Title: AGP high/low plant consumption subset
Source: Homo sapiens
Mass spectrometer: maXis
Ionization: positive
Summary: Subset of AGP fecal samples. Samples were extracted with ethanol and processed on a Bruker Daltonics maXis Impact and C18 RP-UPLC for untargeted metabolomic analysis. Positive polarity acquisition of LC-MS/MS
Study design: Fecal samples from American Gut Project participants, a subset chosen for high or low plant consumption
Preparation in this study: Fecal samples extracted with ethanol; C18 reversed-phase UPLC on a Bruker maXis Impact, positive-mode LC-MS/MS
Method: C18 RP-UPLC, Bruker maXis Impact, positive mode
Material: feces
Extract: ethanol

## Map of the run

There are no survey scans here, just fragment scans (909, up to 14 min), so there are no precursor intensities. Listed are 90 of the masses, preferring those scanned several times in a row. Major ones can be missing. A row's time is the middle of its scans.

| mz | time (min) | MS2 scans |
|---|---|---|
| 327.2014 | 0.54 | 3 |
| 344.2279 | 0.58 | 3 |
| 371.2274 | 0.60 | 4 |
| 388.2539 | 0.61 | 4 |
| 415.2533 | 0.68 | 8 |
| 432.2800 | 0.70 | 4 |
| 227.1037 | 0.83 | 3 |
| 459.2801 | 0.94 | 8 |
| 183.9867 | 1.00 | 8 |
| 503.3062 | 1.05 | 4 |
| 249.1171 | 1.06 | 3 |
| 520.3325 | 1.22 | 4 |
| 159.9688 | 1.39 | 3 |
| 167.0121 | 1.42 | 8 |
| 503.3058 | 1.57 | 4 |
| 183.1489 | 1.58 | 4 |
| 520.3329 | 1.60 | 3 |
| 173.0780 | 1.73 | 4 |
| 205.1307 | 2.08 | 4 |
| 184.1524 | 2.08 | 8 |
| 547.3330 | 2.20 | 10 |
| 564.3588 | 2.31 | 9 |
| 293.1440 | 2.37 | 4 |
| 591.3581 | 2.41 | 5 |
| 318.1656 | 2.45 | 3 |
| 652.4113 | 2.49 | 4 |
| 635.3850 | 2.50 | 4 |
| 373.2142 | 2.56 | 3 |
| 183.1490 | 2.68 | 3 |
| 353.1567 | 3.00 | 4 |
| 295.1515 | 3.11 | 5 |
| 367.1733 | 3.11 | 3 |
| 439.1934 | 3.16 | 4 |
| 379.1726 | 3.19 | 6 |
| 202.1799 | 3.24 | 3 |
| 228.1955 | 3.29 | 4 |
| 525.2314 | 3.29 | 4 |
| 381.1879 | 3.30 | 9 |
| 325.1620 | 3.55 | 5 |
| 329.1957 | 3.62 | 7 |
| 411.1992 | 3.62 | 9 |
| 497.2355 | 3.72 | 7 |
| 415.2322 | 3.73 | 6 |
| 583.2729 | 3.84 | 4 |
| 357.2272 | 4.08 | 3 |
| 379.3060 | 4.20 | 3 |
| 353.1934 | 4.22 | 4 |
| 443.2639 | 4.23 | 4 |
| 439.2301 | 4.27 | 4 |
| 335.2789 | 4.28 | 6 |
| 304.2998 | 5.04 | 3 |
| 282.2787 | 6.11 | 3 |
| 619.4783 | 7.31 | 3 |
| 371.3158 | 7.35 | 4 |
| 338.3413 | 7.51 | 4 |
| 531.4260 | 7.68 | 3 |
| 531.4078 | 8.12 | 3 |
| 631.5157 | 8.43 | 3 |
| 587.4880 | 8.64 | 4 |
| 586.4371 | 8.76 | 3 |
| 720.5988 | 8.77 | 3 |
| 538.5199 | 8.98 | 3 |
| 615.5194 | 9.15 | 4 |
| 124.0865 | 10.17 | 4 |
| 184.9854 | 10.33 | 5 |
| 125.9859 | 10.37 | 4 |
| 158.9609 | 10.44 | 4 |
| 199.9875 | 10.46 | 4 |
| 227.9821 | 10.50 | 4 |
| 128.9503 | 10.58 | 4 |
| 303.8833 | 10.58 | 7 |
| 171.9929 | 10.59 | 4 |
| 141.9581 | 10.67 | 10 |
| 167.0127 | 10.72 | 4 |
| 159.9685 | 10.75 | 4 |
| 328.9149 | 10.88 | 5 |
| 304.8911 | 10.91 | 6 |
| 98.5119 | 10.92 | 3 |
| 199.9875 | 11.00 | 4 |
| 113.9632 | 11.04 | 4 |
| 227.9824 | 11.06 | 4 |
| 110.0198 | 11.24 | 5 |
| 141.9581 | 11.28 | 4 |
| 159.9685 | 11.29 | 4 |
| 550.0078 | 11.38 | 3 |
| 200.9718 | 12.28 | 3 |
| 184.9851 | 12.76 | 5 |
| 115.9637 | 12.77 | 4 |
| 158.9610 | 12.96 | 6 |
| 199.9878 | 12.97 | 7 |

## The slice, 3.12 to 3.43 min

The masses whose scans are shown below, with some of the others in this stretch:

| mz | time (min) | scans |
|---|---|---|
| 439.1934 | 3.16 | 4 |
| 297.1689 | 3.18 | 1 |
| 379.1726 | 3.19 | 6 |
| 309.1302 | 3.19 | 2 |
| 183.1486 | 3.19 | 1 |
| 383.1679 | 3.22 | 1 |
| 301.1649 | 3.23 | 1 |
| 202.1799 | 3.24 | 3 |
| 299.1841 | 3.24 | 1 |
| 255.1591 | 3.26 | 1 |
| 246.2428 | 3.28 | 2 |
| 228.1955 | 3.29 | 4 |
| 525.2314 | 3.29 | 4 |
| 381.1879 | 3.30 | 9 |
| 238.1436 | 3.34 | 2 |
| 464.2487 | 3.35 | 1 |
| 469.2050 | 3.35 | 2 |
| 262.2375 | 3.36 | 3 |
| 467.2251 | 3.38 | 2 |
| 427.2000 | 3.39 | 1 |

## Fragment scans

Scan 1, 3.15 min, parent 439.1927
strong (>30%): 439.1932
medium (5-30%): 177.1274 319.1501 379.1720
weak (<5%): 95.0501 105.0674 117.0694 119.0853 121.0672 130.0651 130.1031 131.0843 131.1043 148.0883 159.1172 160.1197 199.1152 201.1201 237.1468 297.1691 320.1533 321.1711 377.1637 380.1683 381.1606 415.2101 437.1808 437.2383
C20H32NaO9+; most likely C20H32O9 as [M+Na]+. No structure assigned. Class: Carboxylic acids and derivatives.
Peak assignments:
439.1932 = C20H32NaO9+ (precursor)
379.1720 = C18H28NaO7+ (C2H4O2 lost)
319.1501 = C16H24NaO5+ (C4H8O4 lost)
297.1691 = C16H25O5+ (C4H7NaO4 lost)
237.1468 = C14H21O3+
177.1274 = C12H17O+
159.1172 = C12H15+
131.0843 = C10H11+
119.0853 = C9H11+
117.0694 = C9H9+
Ranked candidates for C20H32O9 [M+Na]+:
CCCCC(OC(C)=O)C(OC(C)=O)C(OC(C)=O)C(CCCC=O)OC(C)=O, p=0.08
CC(=O)OC(C)CC(CC(CC1CC(OC(C)=O)CCO1)OC(C)=O)OC(C)=O, p=0.07
something else, p=0.85

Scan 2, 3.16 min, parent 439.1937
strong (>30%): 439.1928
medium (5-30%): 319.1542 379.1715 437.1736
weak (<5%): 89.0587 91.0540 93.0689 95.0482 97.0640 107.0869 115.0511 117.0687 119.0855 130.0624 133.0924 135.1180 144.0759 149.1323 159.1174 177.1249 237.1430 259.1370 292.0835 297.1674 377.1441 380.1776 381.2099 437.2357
C20H32NaO9+; most likely C20H32O9 as [M+Na]+. No structure assigned. Class: Carboxylic acids and derivatives.
Peak assignments:
439.1928 = C20H32NaO9+ (precursor)
379.1715 = C18H28NaO7+ (C2H4O2 lost)
319.1542 = C18H23O5+
177.1249 = C10H18NaO+
159.1174 = C12H15+
149.1323 = C11H17+
119.0855 = C9H11+
117.0687 = C9H9+
93.0689 = C7H9+
89.0587 = C4H9O2+
Ranked candidates for C20H32O9 [M+Na]+:
CCCCC(OC(C)=O)C(OC(C)=O)C(OC(C)=O)C(CCCC=O)OC(C)=O, p=0.08
CC(=O)OC(C)CC(CC(CC1CC(OC(C)=O)CCO1)OC(C)=O)OC(C)=O, p=0.07
something else, p=0.85

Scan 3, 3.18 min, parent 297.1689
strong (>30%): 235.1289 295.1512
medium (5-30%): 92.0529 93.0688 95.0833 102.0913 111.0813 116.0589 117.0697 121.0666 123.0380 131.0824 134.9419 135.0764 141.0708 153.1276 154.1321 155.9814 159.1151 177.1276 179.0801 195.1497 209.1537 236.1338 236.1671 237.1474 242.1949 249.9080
Tentative composition C16H25O5+.

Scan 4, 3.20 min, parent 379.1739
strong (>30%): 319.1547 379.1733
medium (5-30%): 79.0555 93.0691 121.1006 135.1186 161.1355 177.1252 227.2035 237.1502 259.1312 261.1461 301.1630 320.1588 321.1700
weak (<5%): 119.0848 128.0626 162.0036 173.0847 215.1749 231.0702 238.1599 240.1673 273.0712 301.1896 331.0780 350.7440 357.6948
C18H28NaO7+; most likely C18H28O7 as [M+Na]+. No structure assigned. Class: Carboxylic acids and derivatives.
Peak assignments:
379.1733 = C18H28NaO7+ (precursor)
321.1700 = C18H25O5+
319.1547 = C18H23O5+
261.1461 = C14H22NaO3+ (C4H6O4 lost)
177.1252 = C10H18NaO+
121.1006 = C9H13+
119.0848 = C9H11+
93.0691 = C7H9+

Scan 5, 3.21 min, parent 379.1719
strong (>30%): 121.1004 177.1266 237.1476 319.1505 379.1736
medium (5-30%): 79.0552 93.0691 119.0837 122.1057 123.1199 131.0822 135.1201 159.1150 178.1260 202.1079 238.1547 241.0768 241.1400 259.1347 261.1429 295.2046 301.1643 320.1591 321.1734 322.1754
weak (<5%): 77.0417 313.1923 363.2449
C18H28NaO7+; most likely C18H28O7 as [M+Na]+. No structure assigned. Class: Carboxylic acids and derivatives.
Peak assignments:
379.1736 = C18H28NaO7+ (precursor)
320.1591 = C16H25NaO5+•
319.1505 = C16H24NaO5+ (C2H4O2 lost)
301.1643 = C15H25O6+ (C3H3NaO lost)
241.1400 = C11H22NaO4+ (C7H6O3 lost)
237.1476 = C14H21O3+ (C4H7NaO4 lost)
177.1266 = C12H17O+
121.1004 = C9H13+
93.0691 = C7H9+

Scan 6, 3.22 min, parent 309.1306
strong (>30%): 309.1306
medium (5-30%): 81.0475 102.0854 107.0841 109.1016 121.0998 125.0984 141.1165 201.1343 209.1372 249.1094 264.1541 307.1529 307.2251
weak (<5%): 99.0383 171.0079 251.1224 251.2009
Composition C14H22NaO6+; not identified further. This scan alone may not settle the call.

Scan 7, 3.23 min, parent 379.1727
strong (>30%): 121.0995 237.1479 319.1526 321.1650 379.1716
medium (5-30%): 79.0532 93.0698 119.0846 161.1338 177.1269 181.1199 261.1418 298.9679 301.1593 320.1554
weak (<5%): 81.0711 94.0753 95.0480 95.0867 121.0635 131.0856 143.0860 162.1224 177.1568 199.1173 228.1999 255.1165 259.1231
C18H28NaO7+; most likely C18H28O7 as [M+Na]+. No structure assigned. Class: Carboxylic acids and derivatives.
Peak assignments:
379.1716 = C18H28NaO7+ (precursor)
321.1650 = C16H26NaO5+ (C2H2O2 lost)
319.1526 = C18H23O5+
237.1479 = C14H21O3+ (C4H7NaO4 lost)
181.1199 = C9H18NaO2+ (C9H10O5 lost)
177.1269 = C12H17O+
143.0860 = C11H11+
131.0856 = C10H11+
121.0635 = C8H9O+
119.0846 = C9H11+
95.0480 = C6H7O+
93.0698 = C7H9+
79.0532 = C6H7+

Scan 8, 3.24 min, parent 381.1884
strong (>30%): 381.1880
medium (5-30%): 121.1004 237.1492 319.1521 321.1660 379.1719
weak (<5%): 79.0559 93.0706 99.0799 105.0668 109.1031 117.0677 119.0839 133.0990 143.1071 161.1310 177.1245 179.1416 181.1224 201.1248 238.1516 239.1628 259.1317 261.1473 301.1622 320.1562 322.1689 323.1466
C18H30NaO7+; most likely C18H30O7 as [M+Na]+. No structure assigned.
Peak assignments:
381.1880 = C18H30NaO7+ (precursor)
321.1660 = C16H26NaO5+ (C2H4O2 lost)
261.1473 = C16H21O3+
259.1317 = C16H19O3+
239.1628 = C14H23O3+ (C4H7NaO4 lost)
201.1248 = C12H18NaO+ (C6H12O6 lost)
179.1416 = C12H19O+
177.1245 = C10H18NaO+
161.1310 = C12H17+
143.1071 = C8H15O2+
121.1004 = C9H13+
93.0706 = C7H9+
Ranked candidates for C18H30O7 [M+Na]+:
2-[6-(2,4-diacetyloxybutyl)-3-methyloxan-2-yl]ethyl acetate, CC(=O)OCCC(CC1CCC(C)C(CCOC(C)=O)O1)OC(C)=O, p=0.16
something else, p=0.84

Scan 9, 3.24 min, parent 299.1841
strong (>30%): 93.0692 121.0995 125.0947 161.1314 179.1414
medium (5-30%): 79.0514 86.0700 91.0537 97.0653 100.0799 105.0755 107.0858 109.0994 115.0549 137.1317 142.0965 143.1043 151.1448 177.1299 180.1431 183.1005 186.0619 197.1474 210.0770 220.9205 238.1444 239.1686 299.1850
Tentative composition C16H27O5+.

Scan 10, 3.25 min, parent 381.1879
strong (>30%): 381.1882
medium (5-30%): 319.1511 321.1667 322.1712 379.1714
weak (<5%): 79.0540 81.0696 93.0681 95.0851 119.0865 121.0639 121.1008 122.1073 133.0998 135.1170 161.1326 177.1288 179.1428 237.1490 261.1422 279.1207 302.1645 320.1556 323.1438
C18H30NaO7+; most likely C18H30O7 as [M+Na]+. No structure assigned.
Peak assignments:
381.1882 = C18H30NaO7+ (precursor)
323.1438 = C15H24NaO6+ (C3H6O lost)
321.1667 = C16H26NaO5+ (C2H4O2 lost)
319.1511 = C16H24NaO5+ (C2H6O2 lost)
237.1490 = C14H21O3+ (C4H9NaO4 lost)
161.1326 = C12H17+
135.1170 = C10H15+
121.1008 = C9H13+
121.0639 = C8H9O+
81.0696 = C6H9+
79.0540 = C6H7+
Ranked candidates for C18H30O7 [M+Na]+:
2-[6-(2,4-diacetyloxybutyl)-3-methyloxan-2-yl]ethyl acetate, CC(=O)OCCC(CC1CCC(C)C(CCOC(C)=O)O1)OC(C)=O, p=0.16
something else, p=0.84

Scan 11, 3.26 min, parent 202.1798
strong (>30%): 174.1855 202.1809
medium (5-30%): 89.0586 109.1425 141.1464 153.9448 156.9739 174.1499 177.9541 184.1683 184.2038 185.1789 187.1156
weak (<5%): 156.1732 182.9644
Composition C11H24NO2+; not identified further.
Peak assignments:
202.1809 = C11H24NO2+ (precursor)
184.1683 = C11H22NO+ (H2O lost)
174.1855 = C10H24NO+ (CO lost)

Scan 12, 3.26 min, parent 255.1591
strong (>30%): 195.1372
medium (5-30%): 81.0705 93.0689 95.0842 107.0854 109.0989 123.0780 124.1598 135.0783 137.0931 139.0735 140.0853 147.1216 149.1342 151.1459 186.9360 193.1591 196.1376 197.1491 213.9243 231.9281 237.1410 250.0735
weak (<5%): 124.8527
Tentative composition C14H23O4+.
Peak assignments:
195.1372 = C12H19O2+ (C2H4O2 lost)
193.1591 = C13H21O+ (CH2O3 lost)
107.0854 = C8H11+ (C6H12O4 lost)
93.0689 = C7H9+ (C7H14O4 lost)
81.0705 = C6H9+ (C8H14O4 lost)
Ranked candidates for C14H22O4 [M+H]+:
[(E)-9,12-dioxododec-10-en-2-yl] acetate, CC(=O)OC(C)CCCCCCC(=O)C=CC=O, p=0.07
CC(=O)OOC(=O)C1C2CC(C)CCC21C(C)C, p=0.05
something else, p=0.88

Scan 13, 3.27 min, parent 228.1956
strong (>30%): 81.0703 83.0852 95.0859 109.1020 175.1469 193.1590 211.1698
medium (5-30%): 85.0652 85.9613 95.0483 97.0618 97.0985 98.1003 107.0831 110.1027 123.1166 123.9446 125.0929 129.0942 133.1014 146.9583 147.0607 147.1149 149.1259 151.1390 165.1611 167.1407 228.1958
Composition C13H26NO2+; not identified further.
Peak assignments:
228.1958 = C13H26NO2+ (precursor)
211.1698 = C13H23O2+ (NH3 lost)
193.1590 = C13H21O+ (H2O + NH3 lost)
175.1469 = C13H19+ (2 H2O + NH3 lost)
133.1014 = C10H13+
123.1166 = C9H15+ (C4H11NO2 lost)
95.0859 = C7H11+ (C6H15NO2 lost)
95.0483 = C6H7O+
85.0652 = C5H9O+ (C8H17NO lost)
83.0852 = C6H11+ (C7H15NO2 lost)
81.0703 = C6H9+ (C7H17NO2 lost)

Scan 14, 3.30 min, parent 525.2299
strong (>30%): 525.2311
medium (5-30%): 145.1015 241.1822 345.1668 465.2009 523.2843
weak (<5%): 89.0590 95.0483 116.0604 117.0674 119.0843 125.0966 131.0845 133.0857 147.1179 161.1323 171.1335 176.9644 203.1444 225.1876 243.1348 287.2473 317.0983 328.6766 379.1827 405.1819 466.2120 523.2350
Tentative composition C24H38NaO11+.

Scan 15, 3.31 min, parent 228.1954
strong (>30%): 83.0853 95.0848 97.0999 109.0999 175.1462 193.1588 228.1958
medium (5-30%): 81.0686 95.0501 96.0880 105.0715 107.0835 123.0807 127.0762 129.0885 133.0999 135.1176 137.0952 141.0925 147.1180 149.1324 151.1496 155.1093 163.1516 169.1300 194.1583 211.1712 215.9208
Composition C13H26NO2+; not identified further. This scan alone may not settle the call.

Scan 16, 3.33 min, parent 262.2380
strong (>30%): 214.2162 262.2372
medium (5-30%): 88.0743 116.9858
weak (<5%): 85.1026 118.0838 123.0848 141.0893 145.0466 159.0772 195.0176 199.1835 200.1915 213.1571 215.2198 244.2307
C14H32NO3+; most likely C14H31NO3 as [M+H]+. No structure assigned. This scan alone may not settle the call.
Peak assignments:
262.2372 = C14H32NO3+ (precursor)
214.2162 = C13H28NO+ (CH4O2 lost)

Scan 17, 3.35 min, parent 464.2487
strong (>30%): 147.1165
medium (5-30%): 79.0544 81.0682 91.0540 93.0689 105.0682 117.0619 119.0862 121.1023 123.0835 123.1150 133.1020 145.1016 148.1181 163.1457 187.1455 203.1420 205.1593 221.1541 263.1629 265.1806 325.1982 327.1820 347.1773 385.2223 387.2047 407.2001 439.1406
Low-mass fragments fit 147.1165 C11H15+, 145.1016 C11H13+, 93.0689 C7H9+, 91.0540 C7H7+, 79.0544 C6H7+. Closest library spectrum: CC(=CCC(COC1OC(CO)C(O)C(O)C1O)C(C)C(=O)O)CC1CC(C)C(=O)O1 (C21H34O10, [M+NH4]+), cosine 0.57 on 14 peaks; too weak to name it.

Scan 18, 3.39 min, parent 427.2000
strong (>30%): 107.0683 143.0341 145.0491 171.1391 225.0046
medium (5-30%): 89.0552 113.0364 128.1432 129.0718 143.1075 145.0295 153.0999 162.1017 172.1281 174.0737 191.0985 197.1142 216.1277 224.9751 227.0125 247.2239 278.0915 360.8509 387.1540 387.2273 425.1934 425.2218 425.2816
Low-mass fragments fit 162.1017 C9H12N3+, 128.1432 C8H18N+.

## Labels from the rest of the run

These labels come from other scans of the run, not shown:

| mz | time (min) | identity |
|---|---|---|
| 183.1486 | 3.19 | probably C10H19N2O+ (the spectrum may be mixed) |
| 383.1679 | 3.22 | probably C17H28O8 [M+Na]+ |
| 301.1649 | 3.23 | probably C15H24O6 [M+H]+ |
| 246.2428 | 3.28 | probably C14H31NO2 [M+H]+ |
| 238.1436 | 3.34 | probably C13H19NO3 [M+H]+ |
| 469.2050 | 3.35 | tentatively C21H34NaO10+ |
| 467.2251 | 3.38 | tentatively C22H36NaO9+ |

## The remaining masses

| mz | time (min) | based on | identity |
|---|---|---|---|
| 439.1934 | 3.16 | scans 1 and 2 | probably C20H32O9 [M+Na]+ |
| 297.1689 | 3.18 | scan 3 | tentatively C16H25O5+ |
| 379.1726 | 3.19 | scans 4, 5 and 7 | probably C18H28O7 [M+Na]+ |
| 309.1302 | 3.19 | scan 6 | probably C14H22NaO6+ |
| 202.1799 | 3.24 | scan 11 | C11H24NO2+ |
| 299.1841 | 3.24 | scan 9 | tentatively C16H27O5+ |
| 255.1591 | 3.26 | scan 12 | tentatively C14H23O4+ |
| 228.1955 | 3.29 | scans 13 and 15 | C13H26NO2+ |
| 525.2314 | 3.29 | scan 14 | tentatively C24H38NaO11+ |
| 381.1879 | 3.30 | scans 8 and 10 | probably C18H30O7 [M+Na]+ |
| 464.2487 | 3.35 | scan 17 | no label |
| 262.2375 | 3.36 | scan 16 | probably C14H31NO3 [M+H]+ |
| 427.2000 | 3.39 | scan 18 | no label |